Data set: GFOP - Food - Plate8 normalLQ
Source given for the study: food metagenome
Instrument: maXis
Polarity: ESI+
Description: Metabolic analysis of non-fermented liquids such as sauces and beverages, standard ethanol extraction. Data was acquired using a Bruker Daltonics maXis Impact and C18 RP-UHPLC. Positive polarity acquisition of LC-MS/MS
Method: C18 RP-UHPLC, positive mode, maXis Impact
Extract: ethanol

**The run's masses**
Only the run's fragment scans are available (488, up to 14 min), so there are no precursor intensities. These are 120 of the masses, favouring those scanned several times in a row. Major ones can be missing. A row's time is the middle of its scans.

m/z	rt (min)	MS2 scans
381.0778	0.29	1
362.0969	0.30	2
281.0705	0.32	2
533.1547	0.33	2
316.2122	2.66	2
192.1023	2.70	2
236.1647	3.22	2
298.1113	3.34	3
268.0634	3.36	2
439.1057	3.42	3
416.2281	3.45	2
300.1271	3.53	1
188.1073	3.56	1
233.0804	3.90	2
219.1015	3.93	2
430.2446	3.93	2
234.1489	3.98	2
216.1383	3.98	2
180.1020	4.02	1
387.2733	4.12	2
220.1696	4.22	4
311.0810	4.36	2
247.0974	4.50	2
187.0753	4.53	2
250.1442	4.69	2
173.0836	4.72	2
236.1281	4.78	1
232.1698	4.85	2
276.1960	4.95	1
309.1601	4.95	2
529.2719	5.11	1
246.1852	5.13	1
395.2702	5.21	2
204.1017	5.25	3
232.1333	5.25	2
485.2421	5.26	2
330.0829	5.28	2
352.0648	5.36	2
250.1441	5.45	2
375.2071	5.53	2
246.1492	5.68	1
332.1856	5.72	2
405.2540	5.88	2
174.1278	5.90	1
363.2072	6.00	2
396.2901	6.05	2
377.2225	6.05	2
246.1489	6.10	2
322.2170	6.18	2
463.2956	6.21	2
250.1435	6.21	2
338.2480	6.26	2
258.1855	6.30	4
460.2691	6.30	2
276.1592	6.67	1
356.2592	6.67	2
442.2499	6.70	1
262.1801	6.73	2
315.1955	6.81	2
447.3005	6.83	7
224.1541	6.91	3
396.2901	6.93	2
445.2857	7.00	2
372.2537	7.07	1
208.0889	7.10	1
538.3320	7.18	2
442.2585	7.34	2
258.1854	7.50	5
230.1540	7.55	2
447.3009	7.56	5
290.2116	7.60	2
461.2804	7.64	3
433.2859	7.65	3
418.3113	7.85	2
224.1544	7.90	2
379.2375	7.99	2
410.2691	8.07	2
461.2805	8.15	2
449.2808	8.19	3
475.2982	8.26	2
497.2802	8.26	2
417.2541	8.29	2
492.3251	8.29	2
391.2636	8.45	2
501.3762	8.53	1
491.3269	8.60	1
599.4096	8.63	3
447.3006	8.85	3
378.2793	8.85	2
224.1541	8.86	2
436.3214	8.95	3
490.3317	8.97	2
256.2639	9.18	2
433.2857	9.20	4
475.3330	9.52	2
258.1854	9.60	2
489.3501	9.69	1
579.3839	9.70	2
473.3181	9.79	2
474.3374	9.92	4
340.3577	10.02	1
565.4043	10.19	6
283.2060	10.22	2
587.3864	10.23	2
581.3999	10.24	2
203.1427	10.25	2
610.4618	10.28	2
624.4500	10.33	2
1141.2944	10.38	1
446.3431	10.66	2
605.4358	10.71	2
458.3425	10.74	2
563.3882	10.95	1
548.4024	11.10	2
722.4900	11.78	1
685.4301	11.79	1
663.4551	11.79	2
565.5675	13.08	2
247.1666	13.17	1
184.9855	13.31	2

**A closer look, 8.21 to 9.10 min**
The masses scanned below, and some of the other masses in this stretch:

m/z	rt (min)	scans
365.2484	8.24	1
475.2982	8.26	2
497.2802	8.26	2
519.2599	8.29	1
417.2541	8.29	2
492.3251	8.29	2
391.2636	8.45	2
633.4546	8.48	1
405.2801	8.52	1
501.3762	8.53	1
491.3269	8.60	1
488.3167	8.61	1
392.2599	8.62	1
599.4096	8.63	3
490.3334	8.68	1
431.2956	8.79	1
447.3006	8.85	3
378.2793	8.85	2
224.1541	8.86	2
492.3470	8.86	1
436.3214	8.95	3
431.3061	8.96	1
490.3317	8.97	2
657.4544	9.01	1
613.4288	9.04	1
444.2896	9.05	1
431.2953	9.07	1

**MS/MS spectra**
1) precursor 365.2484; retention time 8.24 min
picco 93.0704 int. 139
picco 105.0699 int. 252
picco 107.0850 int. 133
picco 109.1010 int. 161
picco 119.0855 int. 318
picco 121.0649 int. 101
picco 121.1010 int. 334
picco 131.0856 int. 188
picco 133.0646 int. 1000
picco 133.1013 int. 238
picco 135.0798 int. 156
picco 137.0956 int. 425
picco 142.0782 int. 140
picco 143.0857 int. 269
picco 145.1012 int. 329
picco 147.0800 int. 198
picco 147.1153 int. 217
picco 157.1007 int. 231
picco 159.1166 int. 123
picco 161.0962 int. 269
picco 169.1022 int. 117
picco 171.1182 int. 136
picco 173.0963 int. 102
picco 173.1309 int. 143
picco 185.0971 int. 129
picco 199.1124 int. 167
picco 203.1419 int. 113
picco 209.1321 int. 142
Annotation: Likely formula C25H32O2 ([M+H]+, ion C25H33O2+). Confidence 0.96. Likely class: Prenol lipids.
Structure candidates for C25H32O2 [M+H]+, most likely first: CC(C=O)=CC=CC=C(C)C=CC=C(C)C=CC1=C(C)C(=O)CCC1(C)C (in silico): 0.09; CC(C=CC1=C(O)CCCC1(C)C)=CC=CC(C)=Cc1ccc(O)c(C)c1: 0.04; none of these: 0.87
Peak formulas, by exact mass: 93.0704 = C7H9+; 105.0699 = C8H9+; 107.0850 = C8H11+; 109.1010 = C8H13+; 119.0855 = C9H11+; 121.0649 = C8H9O+; 121.1010 = C9H13+; 131.0856 = C10H11+; 133.0646 = C9H9O+; 133.1013 = C10H13+; 135.0798 = C9H11O+; 137.0956 = C9H13O+; 142.0782 = C11H10+•; 143.0857 = C11H11+; 145.1012 = C11H13+; 147.0800 = C10H11O+; 157.1007 = C12H13+; 159.1166 = C12H15+; 161.0962 = C11H13O+; 173.0963 = C12H13O+ (C13H20O lost); 199.1124 = C14H15O+ (C11H18O lost); 209.1321 = C16H17+ (C9H16O2 lost)

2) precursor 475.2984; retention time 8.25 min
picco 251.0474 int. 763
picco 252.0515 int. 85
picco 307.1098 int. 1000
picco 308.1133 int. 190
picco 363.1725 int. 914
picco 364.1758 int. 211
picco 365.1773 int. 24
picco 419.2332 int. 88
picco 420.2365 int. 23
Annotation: Likely formula C28H43O4P ([M+H]+, ion C28H44O4P+). Confidence 0.90. Likely class: Organic phosphoric acids and derivatives.
Peak formulas, by exact mass: 251.0474 = C12H12O4P+; 307.1098 = C16H20O4P+ (C12H24 lost); 363.1725 = C20H28O4P+ (C8H16 lost); 419.2332 = C24H36O4P+ (C4H8 lost)

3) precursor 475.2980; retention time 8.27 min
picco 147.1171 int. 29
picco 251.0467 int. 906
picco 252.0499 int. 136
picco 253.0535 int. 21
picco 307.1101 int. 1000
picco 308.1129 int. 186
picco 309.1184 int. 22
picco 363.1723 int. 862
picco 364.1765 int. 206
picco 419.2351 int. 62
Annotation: Likely formula C28H43O4P ([M+H]+, ion C28H44O4P+). Confidence 0.90. Likely class: Organic phosphoric acids and derivatives.
Peak formulas, by exact mass: 251.0467 = C12H12O4P+; 307.1101 = C16H20O4P+ (C12H24 lost); 363.1723 = C20H28O4P+ (C8H16 lost); 419.2351 = C24H36O4P+ (C4H8 lost)

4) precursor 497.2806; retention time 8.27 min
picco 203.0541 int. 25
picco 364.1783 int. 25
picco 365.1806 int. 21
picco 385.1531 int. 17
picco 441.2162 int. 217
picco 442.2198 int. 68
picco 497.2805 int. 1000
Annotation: Comes out with scan 2, and the two masses fit one molecule, C28H43O4P, as [M+H]+ there and [M+Na]+ here. The ion is then C28H43NaO4P+.
Peak formulas, by exact mass: 385.1531 = C20H27NaO4P+ (C8H16 lost); 441.2162 = C24H35NaO4P+ (C4H8 lost); 497.2805 = C28H43NaO4P+ precursor

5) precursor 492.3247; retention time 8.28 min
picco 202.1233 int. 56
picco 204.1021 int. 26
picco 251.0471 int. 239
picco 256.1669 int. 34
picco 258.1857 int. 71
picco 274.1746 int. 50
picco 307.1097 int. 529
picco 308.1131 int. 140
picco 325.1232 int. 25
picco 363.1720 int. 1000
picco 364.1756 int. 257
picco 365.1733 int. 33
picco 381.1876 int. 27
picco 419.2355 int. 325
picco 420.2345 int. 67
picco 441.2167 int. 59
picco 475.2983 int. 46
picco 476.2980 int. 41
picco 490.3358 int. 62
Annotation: Comes out with scan 2, and the two masses fit one molecule, C28H43O4P, as [M+H]+ there and [M+NH4]+ here. [M+NH4]+ of C28H43O4P; best candidate, uncertain: bis(2,4-ditert-butylphenyl) hydrogen phosphate, CC(C)(C)c1ccc(OP(=O)(O)Oc2ccc(C(C)(C)C)cc2C(C)(C)C)c(C(C)(C)C)c1. Confidence 0.62. Likely class: Organic phosphoric acids and derivatives.
Structure candidates for C28H43O4P [M+NH4]+, most likely first: bis(2,4-ditert-butylphenyl) hydrogen phosphate, CC(C)(C)c1ccc(OP(=O)(O)Oc2ccc(C(C)(C)C)cc2C(C)(C)C)c(C(C)(C)C)c1: 0.62; bis(2,6-ditert-butylphenyl) hydrogen phosphate, CC(C)(C)c1cccc(C(C)(C)C)c1OP(=O)(O)Oc1c(C(C)(C)C)cccc1C(C)(C)C: 0.04; bis(3,5-ditert-butylphenyl) hydrogen phosphate, CC(C)(C)c1cc(OP(=O)(O)Oc2cc(C(C)(C)C)cc(C(C)(C)C)c2)cc(C(C)(C)C)c1: 0.03; none of these: 0.31
Peak formulas, by exact mass: 202.1233 = C13H16NO+; 251.0471 = C12H12O4P+; 258.1857 = C17H24NO+; 307.1097 = C16H20O4P+ (C12H27N lost); 363.1720 = C20H28O4P+ (C8H19N lost); 419.2355 = C24H36O4P+ (C4H11N lost); 475.2983 = C28H44O4P+ (NH3 lost)

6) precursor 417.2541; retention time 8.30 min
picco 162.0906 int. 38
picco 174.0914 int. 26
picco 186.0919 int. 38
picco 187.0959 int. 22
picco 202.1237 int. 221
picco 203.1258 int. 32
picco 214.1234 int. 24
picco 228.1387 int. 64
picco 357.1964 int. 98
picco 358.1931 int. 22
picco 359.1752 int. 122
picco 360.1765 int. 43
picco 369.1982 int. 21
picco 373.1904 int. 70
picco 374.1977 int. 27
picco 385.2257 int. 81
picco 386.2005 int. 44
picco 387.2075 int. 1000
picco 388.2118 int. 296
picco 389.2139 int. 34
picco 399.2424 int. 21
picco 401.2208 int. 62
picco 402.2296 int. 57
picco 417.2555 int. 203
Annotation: Tentative composition C27H33N2O2+. Confidence 0.76.
Peak formulas, by exact mass: 228.1387 = C15H18NO+ (C12H15NO lost); 357.1964 = C24H25N2O+ (C3H8O lost); 359.1752 = C23H23N2O2+ (C4H10 lost); 373.1904 = C24H25N2O2+ (C3H8 lost); 385.2257 = C26H29N2O+ (CH4O lost); 387.2075 = C25H27N2O2+ (C2H6 lost); 401.2208 = C26H29N2O2+ (CH4 lost); 417.2555 = C27H33N2O2+ precursor

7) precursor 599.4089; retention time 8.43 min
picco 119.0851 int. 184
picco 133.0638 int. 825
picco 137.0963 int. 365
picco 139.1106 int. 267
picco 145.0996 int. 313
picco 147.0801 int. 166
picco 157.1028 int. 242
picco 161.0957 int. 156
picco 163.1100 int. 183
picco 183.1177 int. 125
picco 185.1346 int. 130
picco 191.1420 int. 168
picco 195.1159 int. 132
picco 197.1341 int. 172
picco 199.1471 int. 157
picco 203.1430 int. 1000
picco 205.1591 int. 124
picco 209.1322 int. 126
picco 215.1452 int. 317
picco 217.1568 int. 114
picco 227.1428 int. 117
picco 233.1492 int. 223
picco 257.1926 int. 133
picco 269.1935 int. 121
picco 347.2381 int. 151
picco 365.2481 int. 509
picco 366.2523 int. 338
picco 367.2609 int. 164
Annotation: Low-mass fragments fit 137.0963 C9H13O+, 119.0851 C9H11+.

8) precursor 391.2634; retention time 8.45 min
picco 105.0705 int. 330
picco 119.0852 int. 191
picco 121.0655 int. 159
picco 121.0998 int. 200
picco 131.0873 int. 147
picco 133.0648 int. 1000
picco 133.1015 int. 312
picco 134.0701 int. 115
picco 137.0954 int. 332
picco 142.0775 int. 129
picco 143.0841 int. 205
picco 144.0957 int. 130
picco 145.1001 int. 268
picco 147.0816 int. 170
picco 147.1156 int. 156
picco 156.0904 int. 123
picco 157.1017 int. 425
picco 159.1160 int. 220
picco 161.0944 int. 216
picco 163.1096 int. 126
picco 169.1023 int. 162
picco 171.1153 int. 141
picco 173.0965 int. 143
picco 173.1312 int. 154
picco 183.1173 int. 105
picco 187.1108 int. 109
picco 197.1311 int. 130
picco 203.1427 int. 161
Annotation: Likely formula C27H34O2 ([M+H]+, ion C27H35O2+). Confidence 0.80.
Structure candidates for C27H34O2 [M+H]+, most likely first: CC(C=CC=O)=CC=CC=C(C)C=CC=C(C)C=CC1=C(C)C(=O)CCC1(C)C (in silico): 0.14; CC(C=CC=O)=CC=CC=C(C)C=CC=C(C)C=CC1=C(C)CC(=O)CC1(C)C (in silico): 0.04; none of these: 0.82
Peak formulas, by exact mass: 105.0705 = C8H9+; 119.0852 = C9H11+; 121.0655 = C8H9O+; 133.0648 = C9H9O+; 133.1015 = C10H13+; 137.0954 = C9H13O+; 142.0775 = C11H10+•; 157.1017 = C12H13+; 159.1160 = C12H15+; 173.0965 = C12H13O+; 183.1173 = C14H15+; 187.1108 = C13H15O+; 203.1427 = C14H19O+ (C13H16O lost)

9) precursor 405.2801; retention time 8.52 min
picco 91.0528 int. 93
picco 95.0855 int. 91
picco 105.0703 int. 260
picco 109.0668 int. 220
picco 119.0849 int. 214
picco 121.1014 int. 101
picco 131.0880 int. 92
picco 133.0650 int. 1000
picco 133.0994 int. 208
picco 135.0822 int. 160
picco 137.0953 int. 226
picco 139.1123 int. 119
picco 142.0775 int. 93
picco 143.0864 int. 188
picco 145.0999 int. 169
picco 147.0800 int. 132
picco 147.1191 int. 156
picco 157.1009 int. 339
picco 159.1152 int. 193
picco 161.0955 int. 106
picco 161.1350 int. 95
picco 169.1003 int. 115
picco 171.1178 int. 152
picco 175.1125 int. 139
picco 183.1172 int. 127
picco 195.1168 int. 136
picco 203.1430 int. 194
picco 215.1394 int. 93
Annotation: Low-mass fragments fit 157.1009 C12H13+, 139.1123 C9H15O+, 121.1014 C9H13+, 119.0849 C9H11+, 105.0703 C8H9+, 95.0855 C7H11+.

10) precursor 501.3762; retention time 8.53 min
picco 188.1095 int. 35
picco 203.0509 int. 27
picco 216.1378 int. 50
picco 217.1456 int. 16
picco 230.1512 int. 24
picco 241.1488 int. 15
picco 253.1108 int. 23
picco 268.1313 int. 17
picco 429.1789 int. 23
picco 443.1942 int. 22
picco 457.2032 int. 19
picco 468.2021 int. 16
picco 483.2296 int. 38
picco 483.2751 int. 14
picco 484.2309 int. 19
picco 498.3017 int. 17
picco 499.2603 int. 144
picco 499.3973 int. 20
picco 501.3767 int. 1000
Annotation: Tentative composition C26H54NaO7+. This ion alone may not settle the call.

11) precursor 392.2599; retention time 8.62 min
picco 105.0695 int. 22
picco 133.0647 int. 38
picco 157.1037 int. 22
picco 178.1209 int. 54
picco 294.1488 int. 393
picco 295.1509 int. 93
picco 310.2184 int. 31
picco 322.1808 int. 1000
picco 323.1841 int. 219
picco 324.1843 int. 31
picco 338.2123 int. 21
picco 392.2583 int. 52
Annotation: Ranked ion formulas (unconfirmed): C26H34NO2+ 0.72. Top candidate: [M+H]+ of C26H33NO2. If C26H34NO2+: assigned product ions: 322.1808 C21H24NO2+, 294.1488 C19H20NO2+.

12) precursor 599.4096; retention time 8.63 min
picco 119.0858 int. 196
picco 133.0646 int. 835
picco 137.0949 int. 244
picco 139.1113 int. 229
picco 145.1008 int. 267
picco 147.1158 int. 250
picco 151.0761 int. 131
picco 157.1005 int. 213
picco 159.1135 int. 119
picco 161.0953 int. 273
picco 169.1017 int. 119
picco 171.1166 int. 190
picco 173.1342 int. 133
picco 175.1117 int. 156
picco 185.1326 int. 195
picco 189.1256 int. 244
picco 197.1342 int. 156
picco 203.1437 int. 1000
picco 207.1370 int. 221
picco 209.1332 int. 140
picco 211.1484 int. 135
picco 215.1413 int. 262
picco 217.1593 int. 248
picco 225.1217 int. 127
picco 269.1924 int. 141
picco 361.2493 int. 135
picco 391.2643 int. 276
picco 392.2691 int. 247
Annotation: The ion is C40H55O4+. Confidence 1.00. Likely class: Prenol lipids.
Peak formulas, by exact mass: 119.0858 = C9H11+; 133.0646 = C9H9O+; 139.1113 = C9H15O+; 145.1008 = C11H13+; 151.0761 = C9H11O2+; 157.1005 = C12H13+; 161.0953 = C11H13O+; 169.1017 = C13H13+; 171.1166 = C13H15+; 175.1117 = C12H15O+; 185.1326 = C14H17+; 203.1437 = C14H19O+; 207.1370 = C13H19O2+; 209.1332 = C16H17+; 211.1484 = C16H19+; 217.1593 = C15H21O+; 391.2643 = C27H35O2+

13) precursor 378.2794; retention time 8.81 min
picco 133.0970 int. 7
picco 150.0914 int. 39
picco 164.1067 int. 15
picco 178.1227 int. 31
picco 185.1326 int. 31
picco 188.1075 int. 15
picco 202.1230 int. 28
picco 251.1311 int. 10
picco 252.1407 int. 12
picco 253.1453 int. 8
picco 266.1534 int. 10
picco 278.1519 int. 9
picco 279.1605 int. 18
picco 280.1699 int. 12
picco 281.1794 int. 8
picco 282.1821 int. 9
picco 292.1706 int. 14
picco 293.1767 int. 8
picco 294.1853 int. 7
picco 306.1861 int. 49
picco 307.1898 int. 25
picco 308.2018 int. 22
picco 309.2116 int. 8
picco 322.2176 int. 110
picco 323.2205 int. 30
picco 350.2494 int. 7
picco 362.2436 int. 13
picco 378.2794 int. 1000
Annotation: Likely formula C26H35NO ([M+H]+, ion C26H36NO+). Confidence 0.84.
Peak formulas, by exact mass: 150.0914 = C9H12NO+; 164.1067 = C10H14NO+; 178.1227 = C11H16NO+; 185.1326 = C14H17+ (C12H19NO lost); 188.1075 = C12H14NO+ (C14H22 lost); 202.1230 = C13H16NO+ (C13H20 lost); 266.1534 = C18H20NO+ (C8H16 lost); 279.1605 = C19H21NO+•; 280.1699 = C19H22NO+ (C7H14 lost); 292.1706 = C20H22NO+ (C6H14 lost); 294.1853 = C20H24NO+ (C6H12 lost); 306.1861 = C21H24NO+ (C5H12 lost); 308.2018 = C21H26NO+ (C5H10 lost); 322.2176 = C22H28NO+ (C4H8 lost); 378.2794 = C26H36NO+ precursor

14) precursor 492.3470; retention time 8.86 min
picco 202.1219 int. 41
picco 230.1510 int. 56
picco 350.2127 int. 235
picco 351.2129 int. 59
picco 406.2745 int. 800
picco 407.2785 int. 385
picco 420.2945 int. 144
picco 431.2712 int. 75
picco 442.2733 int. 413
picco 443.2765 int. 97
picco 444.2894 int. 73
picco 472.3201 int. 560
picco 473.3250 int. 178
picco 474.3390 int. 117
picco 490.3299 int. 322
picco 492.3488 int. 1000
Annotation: Tentative composition C32H46NO3+.

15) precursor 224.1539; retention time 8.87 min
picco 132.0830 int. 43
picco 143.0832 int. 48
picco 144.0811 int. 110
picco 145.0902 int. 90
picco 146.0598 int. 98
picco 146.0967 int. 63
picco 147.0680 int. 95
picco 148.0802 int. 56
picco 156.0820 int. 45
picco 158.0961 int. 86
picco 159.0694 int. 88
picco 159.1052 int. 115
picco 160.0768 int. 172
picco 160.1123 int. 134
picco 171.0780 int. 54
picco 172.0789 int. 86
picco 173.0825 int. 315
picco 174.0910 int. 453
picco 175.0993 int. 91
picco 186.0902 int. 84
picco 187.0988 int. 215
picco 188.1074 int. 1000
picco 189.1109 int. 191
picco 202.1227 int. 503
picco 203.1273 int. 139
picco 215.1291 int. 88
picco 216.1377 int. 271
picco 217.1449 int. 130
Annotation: No annotation.

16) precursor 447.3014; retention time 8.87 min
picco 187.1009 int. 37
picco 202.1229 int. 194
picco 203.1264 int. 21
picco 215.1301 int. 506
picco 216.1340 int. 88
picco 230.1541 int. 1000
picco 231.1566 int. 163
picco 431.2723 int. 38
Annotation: Likely formula C29H38N2O2 ([M+H]+, ion C29H39N2O2+). Confidence 0.74.
Peak formulas, by exact mass: 202.1229 = C13H16NO+; 215.1301 = C14H17NO+•; 230.1541 = C15H20NO+

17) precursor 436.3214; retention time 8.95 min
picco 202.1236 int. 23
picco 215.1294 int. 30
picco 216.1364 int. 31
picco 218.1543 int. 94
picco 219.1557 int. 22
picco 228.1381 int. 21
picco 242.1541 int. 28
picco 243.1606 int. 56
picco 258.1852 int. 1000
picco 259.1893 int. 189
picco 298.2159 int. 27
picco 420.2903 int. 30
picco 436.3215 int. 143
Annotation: Tentative composition C29H42NO2+. Confidence 0.51.
Peak formulas, by exact mass: 218.1543 = C14H20NO+; 258.1852 = C17H24NO+ (C12H18O lost); 436.3215 = C29H42NO2+ precursor

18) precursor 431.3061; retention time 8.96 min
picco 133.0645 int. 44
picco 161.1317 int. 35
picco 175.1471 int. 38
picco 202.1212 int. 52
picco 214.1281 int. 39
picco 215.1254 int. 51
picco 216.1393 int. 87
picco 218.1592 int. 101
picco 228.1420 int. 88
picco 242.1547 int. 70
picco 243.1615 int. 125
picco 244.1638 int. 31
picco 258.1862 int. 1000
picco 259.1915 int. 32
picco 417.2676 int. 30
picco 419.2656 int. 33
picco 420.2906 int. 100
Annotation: Tentative composition C29H39N2O+. Confidence 0.58.
Peak formulas, by exact mass: 133.0645 = C9H9O+; 242.1547 = C16H20NO+ (C13H19N lost); 243.1615 = C16H21NO+•; 258.1862 = C17H24NO+ (C12H15N lost)

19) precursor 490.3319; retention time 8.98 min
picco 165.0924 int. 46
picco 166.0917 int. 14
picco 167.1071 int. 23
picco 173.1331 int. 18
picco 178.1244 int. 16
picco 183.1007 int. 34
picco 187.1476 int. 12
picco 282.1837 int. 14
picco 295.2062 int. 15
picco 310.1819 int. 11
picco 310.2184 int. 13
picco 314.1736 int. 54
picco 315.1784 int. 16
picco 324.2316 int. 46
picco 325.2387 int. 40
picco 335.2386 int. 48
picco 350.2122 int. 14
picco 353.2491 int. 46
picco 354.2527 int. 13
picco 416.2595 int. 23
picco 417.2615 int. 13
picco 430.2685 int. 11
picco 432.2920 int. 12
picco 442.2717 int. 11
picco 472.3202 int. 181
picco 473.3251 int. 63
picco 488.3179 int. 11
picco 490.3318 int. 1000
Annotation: Losses from the precursor: H2O to 472.3202. Low-mass fragments fit 173.1331 C13H17+, 167.1071 C10H15O2+.

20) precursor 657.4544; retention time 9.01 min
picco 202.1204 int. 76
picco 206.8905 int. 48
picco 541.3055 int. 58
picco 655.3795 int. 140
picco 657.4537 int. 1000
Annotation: Tentative composition C34H66NaO10+. This ion alone may not settle the call.

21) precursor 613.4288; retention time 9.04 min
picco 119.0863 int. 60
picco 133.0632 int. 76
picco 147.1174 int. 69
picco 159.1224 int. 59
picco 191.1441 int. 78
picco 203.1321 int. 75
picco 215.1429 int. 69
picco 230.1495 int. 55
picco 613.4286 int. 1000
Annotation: Likely formula C32H62O9 ([M+Na]+, ion C32H62NaO9+). This ion alone may not settle the call. Confidence 0.91.
Peak formulas, by exact mass: 119.0863 = C9H11+; 133.0632 = C7H10NaO+; 147.1174 = C11H15+; 215.1429 = C15H19O+; 613.4286 = C32H62NaO9+ precursor

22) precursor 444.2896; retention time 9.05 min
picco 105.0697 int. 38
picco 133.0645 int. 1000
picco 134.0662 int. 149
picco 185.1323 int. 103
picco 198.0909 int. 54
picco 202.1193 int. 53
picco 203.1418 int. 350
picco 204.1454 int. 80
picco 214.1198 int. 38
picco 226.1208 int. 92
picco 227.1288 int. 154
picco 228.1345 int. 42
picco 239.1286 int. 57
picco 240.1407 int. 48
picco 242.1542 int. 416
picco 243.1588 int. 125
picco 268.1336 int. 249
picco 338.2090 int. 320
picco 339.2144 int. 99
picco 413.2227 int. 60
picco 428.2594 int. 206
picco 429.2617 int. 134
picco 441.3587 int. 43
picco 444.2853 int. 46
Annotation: Ranked ion formulas (unconfirmed): C22H42N3O4S+ 0.12.

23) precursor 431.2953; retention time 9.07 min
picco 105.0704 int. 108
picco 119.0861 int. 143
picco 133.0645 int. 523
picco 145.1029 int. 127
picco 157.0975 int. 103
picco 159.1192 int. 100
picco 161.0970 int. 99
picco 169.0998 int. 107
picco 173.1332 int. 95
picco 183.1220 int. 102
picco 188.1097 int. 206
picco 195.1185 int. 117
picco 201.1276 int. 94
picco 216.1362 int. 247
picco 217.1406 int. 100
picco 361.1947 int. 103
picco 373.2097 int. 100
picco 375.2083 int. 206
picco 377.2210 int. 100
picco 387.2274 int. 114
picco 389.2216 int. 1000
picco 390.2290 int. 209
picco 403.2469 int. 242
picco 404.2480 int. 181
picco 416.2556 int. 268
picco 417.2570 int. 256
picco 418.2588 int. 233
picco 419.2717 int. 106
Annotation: Low-mass fragments fit 173.1332 C13H17+, 157.0975 C7H13N2O2+, 119.0861 C9H11+, 105.0704 C8H9+.

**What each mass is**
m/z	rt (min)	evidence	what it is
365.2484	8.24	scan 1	probably C25H32O2 [M+H]+
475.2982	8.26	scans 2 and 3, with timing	probably [M+H]+ of the molecule that gives 492.3251 (C28H43O4P), usually a lab contaminant
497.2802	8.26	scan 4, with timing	probably [M+Na]+ of the molecule that gives 492.3251 (C28H43O4P), usually a lab contaminant
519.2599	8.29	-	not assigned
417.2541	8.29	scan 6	tentatively C27H33N2O2+
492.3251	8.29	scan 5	tentatively bis(2,4-ditert-butylphenyl) hydrogen phosphate, C28H43O4P [M+NH4]+, usually a lab contaminant
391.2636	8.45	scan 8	probably C27H34O2 [M+H]+
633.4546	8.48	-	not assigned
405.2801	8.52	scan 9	not assigned
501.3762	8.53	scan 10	tentatively C26H54NaO7+
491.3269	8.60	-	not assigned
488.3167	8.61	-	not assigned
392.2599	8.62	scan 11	not assigned
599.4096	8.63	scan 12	C40H55O4+
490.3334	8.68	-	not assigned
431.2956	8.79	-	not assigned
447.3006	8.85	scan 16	probably C29H38N2O2 [M+H]+
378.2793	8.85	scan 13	probably C26H35NO [M+H]+
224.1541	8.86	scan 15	not assigned
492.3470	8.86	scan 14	tentatively C32H46NO3+
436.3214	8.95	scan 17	tentatively C29H42NO2+
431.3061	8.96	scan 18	tentatively C29H39N2O+
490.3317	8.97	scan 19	not assigned
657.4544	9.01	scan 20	tentatively C34H66NaO10+
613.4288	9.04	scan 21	probably C32H62O9 [M+Na]+
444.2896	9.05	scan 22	not assigned
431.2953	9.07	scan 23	not assigned

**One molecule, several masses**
- At 8.29 min, 3 masses probably come from one molecule, tentatively bis(2,4-ditert-butylphenyl) hydrogen phosphate (C28H43O4P), usually a lab contaminant: 492.3251 [M+NH4]+, 475.2982 [M+H]+ and 497.2802 [M+Na]+.